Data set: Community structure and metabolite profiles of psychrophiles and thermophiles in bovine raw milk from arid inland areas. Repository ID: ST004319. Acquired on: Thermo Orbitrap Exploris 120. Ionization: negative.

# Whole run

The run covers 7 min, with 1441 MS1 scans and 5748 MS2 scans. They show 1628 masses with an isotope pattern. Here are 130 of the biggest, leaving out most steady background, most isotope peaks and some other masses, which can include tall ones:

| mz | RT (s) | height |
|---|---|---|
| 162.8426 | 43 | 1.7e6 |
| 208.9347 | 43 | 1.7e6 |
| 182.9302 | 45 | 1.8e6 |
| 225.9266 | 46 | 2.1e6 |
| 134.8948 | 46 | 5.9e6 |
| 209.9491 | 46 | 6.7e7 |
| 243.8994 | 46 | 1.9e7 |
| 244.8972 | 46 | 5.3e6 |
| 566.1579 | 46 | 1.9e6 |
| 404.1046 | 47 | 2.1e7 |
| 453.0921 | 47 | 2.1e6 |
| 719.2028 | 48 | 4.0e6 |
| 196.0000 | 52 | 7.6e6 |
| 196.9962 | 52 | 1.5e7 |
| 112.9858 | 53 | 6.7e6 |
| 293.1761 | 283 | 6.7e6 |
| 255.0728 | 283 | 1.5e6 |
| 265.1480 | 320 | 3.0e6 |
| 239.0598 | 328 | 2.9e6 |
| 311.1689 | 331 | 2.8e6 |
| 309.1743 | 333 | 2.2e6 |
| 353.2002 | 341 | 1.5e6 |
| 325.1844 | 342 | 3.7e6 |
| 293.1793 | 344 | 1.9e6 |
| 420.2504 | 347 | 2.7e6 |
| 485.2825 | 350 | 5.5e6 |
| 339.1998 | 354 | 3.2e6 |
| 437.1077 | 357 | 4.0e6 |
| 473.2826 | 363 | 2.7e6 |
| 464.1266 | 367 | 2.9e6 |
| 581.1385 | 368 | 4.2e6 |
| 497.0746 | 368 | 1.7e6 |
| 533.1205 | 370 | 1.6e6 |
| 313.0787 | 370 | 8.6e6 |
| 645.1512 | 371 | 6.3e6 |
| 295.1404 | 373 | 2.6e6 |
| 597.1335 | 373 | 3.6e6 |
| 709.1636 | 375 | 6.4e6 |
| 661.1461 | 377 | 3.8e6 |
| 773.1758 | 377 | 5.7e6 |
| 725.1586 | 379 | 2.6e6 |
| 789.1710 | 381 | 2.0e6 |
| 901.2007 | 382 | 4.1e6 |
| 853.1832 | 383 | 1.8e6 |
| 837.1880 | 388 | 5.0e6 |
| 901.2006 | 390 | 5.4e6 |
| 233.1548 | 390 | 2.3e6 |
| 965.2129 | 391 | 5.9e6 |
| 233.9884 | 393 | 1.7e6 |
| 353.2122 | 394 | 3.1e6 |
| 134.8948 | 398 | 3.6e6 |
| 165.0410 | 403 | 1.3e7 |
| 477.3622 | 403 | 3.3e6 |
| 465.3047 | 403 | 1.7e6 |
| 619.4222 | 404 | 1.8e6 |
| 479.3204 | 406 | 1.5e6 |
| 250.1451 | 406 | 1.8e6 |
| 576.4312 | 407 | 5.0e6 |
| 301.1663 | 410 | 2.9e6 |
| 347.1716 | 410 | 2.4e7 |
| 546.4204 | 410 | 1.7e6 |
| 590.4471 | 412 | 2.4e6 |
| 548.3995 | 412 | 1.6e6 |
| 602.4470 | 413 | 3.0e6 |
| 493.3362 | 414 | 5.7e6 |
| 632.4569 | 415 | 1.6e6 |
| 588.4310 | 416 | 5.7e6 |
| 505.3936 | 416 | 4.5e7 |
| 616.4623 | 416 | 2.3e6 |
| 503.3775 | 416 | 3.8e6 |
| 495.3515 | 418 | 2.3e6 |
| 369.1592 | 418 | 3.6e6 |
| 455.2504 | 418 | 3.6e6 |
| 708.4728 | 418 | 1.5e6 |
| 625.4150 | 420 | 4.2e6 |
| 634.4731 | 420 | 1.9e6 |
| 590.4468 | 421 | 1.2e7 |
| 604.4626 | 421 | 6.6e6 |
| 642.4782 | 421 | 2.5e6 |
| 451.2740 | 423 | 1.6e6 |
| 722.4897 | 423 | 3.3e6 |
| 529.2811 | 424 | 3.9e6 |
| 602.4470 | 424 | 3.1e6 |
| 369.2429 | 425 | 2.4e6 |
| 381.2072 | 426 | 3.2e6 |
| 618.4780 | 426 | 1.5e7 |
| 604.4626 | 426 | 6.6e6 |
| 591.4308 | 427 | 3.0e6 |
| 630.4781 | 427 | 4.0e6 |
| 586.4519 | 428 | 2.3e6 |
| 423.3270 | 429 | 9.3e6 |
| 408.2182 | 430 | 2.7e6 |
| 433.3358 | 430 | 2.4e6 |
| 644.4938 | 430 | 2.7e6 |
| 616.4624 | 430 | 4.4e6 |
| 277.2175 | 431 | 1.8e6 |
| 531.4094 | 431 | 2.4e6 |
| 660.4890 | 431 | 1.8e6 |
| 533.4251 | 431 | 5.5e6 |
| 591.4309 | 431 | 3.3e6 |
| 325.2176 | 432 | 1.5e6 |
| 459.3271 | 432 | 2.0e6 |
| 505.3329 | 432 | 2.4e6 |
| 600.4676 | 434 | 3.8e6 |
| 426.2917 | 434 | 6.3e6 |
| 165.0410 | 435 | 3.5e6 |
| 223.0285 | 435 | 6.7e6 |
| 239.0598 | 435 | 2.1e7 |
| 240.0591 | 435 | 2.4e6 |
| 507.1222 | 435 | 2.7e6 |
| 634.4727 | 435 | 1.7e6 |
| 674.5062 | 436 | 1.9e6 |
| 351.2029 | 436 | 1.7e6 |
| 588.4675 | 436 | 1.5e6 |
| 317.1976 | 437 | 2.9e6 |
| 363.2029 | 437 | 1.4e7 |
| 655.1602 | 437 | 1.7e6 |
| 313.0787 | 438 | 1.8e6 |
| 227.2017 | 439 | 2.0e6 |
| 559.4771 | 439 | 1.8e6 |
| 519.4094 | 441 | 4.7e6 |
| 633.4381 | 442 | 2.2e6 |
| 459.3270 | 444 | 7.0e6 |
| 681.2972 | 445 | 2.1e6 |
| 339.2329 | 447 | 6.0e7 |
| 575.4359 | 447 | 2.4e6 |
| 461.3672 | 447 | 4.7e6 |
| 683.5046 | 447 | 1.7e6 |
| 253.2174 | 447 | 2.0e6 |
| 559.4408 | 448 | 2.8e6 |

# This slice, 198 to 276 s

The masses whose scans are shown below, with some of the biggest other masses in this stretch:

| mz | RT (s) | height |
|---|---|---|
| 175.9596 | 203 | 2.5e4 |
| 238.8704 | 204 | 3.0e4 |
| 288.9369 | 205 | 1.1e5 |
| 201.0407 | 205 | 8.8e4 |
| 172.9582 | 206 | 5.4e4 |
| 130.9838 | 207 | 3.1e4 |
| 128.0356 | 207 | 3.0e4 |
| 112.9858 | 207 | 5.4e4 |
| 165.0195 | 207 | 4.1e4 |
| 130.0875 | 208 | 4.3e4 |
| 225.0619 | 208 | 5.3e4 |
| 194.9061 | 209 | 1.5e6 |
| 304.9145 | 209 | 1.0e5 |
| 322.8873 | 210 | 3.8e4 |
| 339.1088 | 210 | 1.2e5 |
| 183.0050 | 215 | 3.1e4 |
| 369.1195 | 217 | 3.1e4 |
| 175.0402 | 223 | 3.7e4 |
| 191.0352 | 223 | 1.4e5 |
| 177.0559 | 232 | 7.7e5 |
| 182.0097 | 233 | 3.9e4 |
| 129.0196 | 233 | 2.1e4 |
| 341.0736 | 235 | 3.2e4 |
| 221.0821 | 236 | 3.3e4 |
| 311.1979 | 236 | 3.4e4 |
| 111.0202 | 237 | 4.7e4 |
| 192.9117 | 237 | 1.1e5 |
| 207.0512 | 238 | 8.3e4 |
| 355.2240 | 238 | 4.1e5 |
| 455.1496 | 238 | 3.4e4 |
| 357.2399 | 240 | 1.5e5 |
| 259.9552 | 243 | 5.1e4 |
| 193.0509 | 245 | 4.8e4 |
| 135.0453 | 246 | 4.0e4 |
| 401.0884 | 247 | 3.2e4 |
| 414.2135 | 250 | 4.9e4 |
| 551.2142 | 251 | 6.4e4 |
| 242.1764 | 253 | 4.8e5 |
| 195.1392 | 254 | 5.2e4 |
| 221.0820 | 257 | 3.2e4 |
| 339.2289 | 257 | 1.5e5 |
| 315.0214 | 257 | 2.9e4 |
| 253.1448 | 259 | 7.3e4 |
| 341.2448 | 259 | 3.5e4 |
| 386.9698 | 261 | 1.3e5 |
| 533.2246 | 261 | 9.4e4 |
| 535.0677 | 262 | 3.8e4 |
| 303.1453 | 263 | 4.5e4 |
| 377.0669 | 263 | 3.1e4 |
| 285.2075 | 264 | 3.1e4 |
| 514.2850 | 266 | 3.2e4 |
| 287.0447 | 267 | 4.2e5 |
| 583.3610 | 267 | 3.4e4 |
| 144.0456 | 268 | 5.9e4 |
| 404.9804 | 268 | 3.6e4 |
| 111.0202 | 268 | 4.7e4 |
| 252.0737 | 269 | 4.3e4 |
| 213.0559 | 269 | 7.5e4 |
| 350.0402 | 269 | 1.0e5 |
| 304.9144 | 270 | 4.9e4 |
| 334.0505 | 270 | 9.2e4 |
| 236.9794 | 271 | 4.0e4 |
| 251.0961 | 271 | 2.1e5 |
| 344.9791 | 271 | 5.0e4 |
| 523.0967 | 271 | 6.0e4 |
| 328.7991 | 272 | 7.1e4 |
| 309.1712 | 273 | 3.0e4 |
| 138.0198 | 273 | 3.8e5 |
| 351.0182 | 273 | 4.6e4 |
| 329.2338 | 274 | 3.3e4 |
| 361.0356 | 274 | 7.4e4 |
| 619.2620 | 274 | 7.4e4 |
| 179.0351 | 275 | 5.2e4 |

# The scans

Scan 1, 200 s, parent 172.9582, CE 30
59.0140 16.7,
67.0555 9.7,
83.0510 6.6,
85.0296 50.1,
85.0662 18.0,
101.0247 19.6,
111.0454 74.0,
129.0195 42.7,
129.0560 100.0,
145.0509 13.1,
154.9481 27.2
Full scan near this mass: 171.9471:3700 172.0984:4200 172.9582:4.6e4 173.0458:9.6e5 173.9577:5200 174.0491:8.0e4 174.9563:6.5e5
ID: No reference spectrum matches. No confident formula. The spectrum may be mixed.

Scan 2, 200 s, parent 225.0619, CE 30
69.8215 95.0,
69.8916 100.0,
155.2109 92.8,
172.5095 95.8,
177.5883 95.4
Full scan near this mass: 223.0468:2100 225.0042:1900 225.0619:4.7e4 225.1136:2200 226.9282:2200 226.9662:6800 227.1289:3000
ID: The ion is C7H13O8-. A better scan would help confirm this. Some main peaks are unassigned, so the spectrum may be mixed.

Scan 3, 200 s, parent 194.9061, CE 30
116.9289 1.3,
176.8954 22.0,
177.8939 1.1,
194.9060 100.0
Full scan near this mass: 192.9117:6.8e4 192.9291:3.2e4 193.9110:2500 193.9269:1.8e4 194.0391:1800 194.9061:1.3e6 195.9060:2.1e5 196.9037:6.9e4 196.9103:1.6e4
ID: Likely inorganic or metal-containing ion. (p = 0.80)

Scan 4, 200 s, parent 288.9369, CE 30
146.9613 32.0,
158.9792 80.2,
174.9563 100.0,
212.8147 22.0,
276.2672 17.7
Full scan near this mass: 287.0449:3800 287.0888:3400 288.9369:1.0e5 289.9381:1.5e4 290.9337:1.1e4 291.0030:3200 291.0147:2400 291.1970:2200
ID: Likely inorganic or metal-containing ion. (p = 0.65)

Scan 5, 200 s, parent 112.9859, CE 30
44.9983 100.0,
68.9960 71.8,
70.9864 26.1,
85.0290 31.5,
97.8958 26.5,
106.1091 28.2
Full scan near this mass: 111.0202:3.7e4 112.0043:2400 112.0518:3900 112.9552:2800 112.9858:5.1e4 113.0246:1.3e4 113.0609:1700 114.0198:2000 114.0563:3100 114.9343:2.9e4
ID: The ion is C2F3O2-. Some main peaks are unassigned, so the spectrum may be mixed.

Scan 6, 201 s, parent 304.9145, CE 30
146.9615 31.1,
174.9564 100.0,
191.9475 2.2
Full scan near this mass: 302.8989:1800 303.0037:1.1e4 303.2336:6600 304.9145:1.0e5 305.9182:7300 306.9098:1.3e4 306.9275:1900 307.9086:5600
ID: Likely inorganic or metal-containing ion. (p = 0.80)

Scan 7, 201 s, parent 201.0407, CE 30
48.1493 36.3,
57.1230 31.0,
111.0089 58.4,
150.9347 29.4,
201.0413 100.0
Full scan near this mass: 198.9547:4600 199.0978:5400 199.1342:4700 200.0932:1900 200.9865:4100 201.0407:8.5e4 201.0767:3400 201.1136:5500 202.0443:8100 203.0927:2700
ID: The ion is C8H9O6-. A better scan would help confirm this.

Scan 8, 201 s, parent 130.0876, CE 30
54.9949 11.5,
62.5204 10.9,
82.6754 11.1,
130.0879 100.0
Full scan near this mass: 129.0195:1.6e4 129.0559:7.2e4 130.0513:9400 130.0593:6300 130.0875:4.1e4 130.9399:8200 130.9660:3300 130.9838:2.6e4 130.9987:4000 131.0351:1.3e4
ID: The ion is C6H12NO2-. A better scan would help confirm this.

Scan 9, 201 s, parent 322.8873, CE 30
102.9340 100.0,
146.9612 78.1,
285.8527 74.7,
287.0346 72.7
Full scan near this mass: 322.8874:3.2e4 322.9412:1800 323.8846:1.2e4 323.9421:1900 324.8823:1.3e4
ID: Likely inorganic or metal-containing ion. (p = 0.65)

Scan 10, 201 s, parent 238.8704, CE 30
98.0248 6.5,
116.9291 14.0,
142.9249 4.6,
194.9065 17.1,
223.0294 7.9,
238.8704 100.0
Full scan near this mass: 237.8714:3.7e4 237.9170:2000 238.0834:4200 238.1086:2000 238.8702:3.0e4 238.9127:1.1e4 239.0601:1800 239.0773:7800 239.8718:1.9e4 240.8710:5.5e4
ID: Likely inorganic or metal-containing ion. (p = 0.80)

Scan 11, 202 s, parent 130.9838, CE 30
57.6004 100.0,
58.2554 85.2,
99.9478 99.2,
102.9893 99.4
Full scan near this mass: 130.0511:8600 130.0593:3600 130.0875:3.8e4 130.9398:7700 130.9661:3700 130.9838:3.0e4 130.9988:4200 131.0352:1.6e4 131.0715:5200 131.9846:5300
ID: Probably not a sample metabolite as such: magnesium adduct ion, MgC2H3O5-. A better scan would help confirm this. (p = 0.78) The spectrum may be mixed.

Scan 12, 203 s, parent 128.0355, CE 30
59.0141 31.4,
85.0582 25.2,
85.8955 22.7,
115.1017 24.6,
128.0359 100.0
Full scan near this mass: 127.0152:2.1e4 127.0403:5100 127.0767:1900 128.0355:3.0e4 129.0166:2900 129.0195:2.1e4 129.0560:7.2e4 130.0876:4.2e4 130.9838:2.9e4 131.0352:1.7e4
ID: Ion C5H6NO3-, likely [M-H]- of C5H7NO3; structure open.

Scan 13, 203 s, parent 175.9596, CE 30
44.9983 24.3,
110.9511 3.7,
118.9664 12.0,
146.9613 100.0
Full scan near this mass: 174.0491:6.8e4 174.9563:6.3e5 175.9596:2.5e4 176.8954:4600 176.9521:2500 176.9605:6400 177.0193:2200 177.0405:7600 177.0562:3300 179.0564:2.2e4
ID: Likely inorganic or metal-containing ion. (p = 0.80)

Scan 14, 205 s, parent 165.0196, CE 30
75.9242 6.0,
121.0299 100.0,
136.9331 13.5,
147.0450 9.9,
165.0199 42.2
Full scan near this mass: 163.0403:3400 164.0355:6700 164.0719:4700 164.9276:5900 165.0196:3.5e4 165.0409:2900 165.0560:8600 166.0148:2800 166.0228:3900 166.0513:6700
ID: Ion C8H5O4-, likely [M-H]- of C8H6O4; structure open. (p = 0.99).
Candidates for C8H6O4 [M-H]-, with the chance of each: 0.36 Terephthalic acid, O=C(O)c1ccc(C(=O)O)cc1; 0.64 something else

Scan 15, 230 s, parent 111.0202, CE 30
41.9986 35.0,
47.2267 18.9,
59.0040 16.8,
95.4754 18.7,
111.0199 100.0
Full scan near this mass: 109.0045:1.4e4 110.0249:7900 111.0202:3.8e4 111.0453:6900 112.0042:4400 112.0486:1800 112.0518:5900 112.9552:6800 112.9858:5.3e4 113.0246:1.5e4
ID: The ion is C4H3N2O2-. A better scan would help confirm this.

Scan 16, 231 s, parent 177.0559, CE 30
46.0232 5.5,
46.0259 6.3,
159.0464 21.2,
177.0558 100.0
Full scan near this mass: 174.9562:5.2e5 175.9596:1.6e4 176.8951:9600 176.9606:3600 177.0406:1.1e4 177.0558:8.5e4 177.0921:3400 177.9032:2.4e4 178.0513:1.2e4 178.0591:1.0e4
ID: Ion C10H9O3-, likely [M-H]- of C10H10O3; structure open. (p = 0.85).
Candidates for C10H10O3 [M-H]-, with the chance of each: 0.28 Isosclerone, O=C1CCC(O)c2cccc(O)c21; 0.72 something else

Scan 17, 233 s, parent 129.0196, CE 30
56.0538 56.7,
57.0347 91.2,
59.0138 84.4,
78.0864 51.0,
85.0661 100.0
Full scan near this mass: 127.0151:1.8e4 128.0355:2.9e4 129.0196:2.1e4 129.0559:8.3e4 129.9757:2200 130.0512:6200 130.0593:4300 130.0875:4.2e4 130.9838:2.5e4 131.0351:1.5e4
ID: Ion C5H5O4-, likely [M-H]- of C5H6O4; structure open. The spectrum may be mixed.

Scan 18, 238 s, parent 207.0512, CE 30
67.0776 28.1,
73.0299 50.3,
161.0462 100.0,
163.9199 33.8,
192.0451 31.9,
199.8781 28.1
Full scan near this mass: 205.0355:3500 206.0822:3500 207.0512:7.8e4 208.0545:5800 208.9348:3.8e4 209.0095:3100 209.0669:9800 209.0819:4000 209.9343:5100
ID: Assigned ions: 161.0462 C6H9O5-, 73.0299 C3H5O2-. The ion is C7H11O7-. (p = 1.00)

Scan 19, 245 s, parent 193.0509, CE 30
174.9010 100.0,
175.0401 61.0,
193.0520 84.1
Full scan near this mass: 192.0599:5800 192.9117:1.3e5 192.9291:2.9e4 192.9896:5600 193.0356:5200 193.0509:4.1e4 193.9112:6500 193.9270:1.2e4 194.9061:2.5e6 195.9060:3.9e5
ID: The ion is C10H9O4-. The spectrum may be mixed.

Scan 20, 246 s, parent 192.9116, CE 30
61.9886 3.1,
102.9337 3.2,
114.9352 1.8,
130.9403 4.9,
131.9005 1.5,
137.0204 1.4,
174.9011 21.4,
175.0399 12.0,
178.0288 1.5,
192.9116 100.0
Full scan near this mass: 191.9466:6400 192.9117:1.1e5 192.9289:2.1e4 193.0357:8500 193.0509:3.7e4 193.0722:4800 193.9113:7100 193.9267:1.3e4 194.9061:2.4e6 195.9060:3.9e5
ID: Likely inorganic or metal-containing ion. (p = 0.80)

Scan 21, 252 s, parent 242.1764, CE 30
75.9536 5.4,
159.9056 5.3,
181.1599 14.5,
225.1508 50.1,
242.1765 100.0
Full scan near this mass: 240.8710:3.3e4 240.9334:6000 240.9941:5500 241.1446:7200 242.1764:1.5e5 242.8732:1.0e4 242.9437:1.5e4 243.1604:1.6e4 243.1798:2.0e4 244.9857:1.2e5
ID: The ion is C13H24NO3-. (p = 0.95).
Candidates for C13H25NO3 [M-H]-, with the chance of each: 0.08 2-amino-8-oxotridecanoic acid, CCCCCC(=O)CCCCCC(N)C(=O)O; 0.04 2-amino-4-oxotridecanoic acid, CCCCCCCCCC(=O)CC(N)C(=O)O; 0.03 Val-C8:0, CCCCCCCC(=O)NC(C(=O)O)C(C)C; 0.85 something else

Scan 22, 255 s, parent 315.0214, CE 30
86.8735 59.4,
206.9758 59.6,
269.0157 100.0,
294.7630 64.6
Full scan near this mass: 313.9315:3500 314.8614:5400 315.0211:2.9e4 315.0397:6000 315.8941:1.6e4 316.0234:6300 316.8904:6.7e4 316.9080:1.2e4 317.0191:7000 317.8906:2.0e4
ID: Likely inorganic or metal-containing ion. (p = 0.65)

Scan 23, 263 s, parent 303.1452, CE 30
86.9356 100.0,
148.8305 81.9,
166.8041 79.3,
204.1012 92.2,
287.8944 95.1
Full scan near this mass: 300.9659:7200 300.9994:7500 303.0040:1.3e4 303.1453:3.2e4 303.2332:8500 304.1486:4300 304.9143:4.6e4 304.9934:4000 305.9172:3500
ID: Tentative composition C14H23O7-. A better scan would help confirm this. Some main peaks are unassigned, so the spectrum may be mixed.

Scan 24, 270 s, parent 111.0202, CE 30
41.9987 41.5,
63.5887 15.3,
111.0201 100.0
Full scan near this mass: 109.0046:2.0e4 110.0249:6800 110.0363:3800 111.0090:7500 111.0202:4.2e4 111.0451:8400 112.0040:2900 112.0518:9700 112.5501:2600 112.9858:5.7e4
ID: The ion is C4H3N2O2-. A better scan would help confirm this. (p = 0.98).
Candidates for C4H4N2O2 [M-H]-, with the chance of each: 0.14 Uracil, O=c1cc[nH]c(=O)[nH]1; 0.86 something else

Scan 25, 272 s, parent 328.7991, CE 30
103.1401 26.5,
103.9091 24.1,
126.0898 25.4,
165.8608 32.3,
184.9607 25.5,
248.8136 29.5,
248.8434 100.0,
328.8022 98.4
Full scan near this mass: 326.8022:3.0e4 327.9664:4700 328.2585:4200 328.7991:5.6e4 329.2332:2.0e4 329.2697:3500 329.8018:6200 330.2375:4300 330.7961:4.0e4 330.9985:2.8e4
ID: Likely inorganic or metal-containing ion. (p = 0.65)

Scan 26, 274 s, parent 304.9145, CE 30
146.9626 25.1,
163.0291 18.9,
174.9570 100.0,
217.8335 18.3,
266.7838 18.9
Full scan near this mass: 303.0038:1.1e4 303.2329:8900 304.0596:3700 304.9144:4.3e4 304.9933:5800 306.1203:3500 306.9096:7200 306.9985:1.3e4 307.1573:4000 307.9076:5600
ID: Likely inorganic or metal-containing ion. (p = 0.65)

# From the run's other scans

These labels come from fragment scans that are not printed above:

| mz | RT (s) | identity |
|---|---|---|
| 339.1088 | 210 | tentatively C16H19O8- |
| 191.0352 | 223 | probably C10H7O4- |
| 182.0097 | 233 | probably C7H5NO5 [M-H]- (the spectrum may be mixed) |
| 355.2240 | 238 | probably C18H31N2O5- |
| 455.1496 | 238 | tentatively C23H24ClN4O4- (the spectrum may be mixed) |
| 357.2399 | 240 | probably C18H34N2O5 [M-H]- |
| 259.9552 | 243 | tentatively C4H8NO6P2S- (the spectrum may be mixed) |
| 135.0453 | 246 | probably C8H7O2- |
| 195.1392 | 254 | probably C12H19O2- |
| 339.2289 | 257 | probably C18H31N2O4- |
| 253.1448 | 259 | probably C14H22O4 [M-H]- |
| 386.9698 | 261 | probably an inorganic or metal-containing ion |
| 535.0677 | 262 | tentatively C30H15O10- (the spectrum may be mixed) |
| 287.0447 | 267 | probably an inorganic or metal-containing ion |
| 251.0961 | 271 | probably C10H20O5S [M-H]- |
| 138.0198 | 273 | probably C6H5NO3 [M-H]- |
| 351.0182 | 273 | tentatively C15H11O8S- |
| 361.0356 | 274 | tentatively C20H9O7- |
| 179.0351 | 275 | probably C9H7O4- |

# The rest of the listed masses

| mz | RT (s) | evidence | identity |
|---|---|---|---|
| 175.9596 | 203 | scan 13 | probably an inorganic or metal-containing ion |
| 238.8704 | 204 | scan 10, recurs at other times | probably an inorganic or metal-containing ion (perhaps background, or a peak's tail) |
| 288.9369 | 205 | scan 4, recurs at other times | probably an inorganic or metal-containing ion (perhaps background, or a peak's tail) |
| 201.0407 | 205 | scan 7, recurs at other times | probably C8H9O6- (perhaps background, or a peak's tail) |
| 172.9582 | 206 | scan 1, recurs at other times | unassigned (perhaps background, or a peak's tail) |
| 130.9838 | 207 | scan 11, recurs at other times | probably a magnesium adduct ion (perhaps background, or a peak's tail) |
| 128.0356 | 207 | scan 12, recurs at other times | probably C5H7NO3 [M-H]- (perhaps background, or a peak's tail) |
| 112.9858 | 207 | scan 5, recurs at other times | probably C2F3O2- (the spectrum may be mixed) (perhaps background, or a peak's tail) |
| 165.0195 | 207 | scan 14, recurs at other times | probably C8H6O4 [M-H]- (perhaps background, or a peak's tail) |
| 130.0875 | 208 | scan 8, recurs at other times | probably C6H12NO2- (perhaps background, or a peak's tail) |
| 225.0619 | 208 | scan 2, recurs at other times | probably C7H13O8- (the spectrum may be mixed) (perhaps background, or a peak's tail) |
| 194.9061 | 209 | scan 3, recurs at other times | probably an inorganic or metal-containing ion (perhaps background, or a peak's tail) |
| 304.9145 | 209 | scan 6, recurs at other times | probably an inorganic or metal-containing ion (perhaps background, or a peak's tail) |
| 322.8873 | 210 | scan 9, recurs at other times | probably an inorganic or metal-containing ion (perhaps background, or a peak's tail) |
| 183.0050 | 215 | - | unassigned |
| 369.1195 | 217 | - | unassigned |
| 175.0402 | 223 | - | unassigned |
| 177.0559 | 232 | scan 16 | probably C10H10O3 [M-H]- |
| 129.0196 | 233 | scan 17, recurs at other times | probably C5H6O4 [M-H]- (the spectrum may be mixed) (perhaps background, or a peak's tail) |
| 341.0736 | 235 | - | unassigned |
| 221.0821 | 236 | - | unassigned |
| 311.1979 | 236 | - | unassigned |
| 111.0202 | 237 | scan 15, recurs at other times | probably C4H3N2O2- (perhaps background, or a peak's tail) |
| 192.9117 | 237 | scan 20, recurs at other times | probably an inorganic or metal-containing ion (perhaps background, or a peak's tail) |
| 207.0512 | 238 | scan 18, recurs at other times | C7H11O7- (perhaps background, or a peak's tail) |
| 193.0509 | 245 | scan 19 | probably C10H9O4- (the spectrum may be mixed) |
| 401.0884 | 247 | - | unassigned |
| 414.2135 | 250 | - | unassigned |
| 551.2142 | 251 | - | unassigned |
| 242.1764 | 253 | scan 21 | C13H24NO3- |
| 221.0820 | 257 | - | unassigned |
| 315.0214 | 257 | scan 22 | probably an inorganic or metal-containing ion |
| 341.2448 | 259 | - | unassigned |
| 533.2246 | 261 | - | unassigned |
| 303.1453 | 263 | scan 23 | tentatively C14H23O7- (the spectrum may be mixed) |
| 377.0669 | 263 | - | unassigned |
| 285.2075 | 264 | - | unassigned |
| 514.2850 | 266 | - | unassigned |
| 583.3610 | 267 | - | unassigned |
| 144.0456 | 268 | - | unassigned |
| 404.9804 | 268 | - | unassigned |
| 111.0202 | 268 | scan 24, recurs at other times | probably C4H3N2O2- (perhaps background, or a peak's tail) |
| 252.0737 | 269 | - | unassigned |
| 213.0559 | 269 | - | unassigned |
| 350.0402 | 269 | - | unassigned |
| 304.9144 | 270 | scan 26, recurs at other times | probably an inorganic or metal-containing ion (perhaps background, or a peak's tail) |
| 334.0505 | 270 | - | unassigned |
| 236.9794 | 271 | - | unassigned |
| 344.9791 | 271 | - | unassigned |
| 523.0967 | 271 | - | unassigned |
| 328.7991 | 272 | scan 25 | probably an inorganic or metal-containing ion |
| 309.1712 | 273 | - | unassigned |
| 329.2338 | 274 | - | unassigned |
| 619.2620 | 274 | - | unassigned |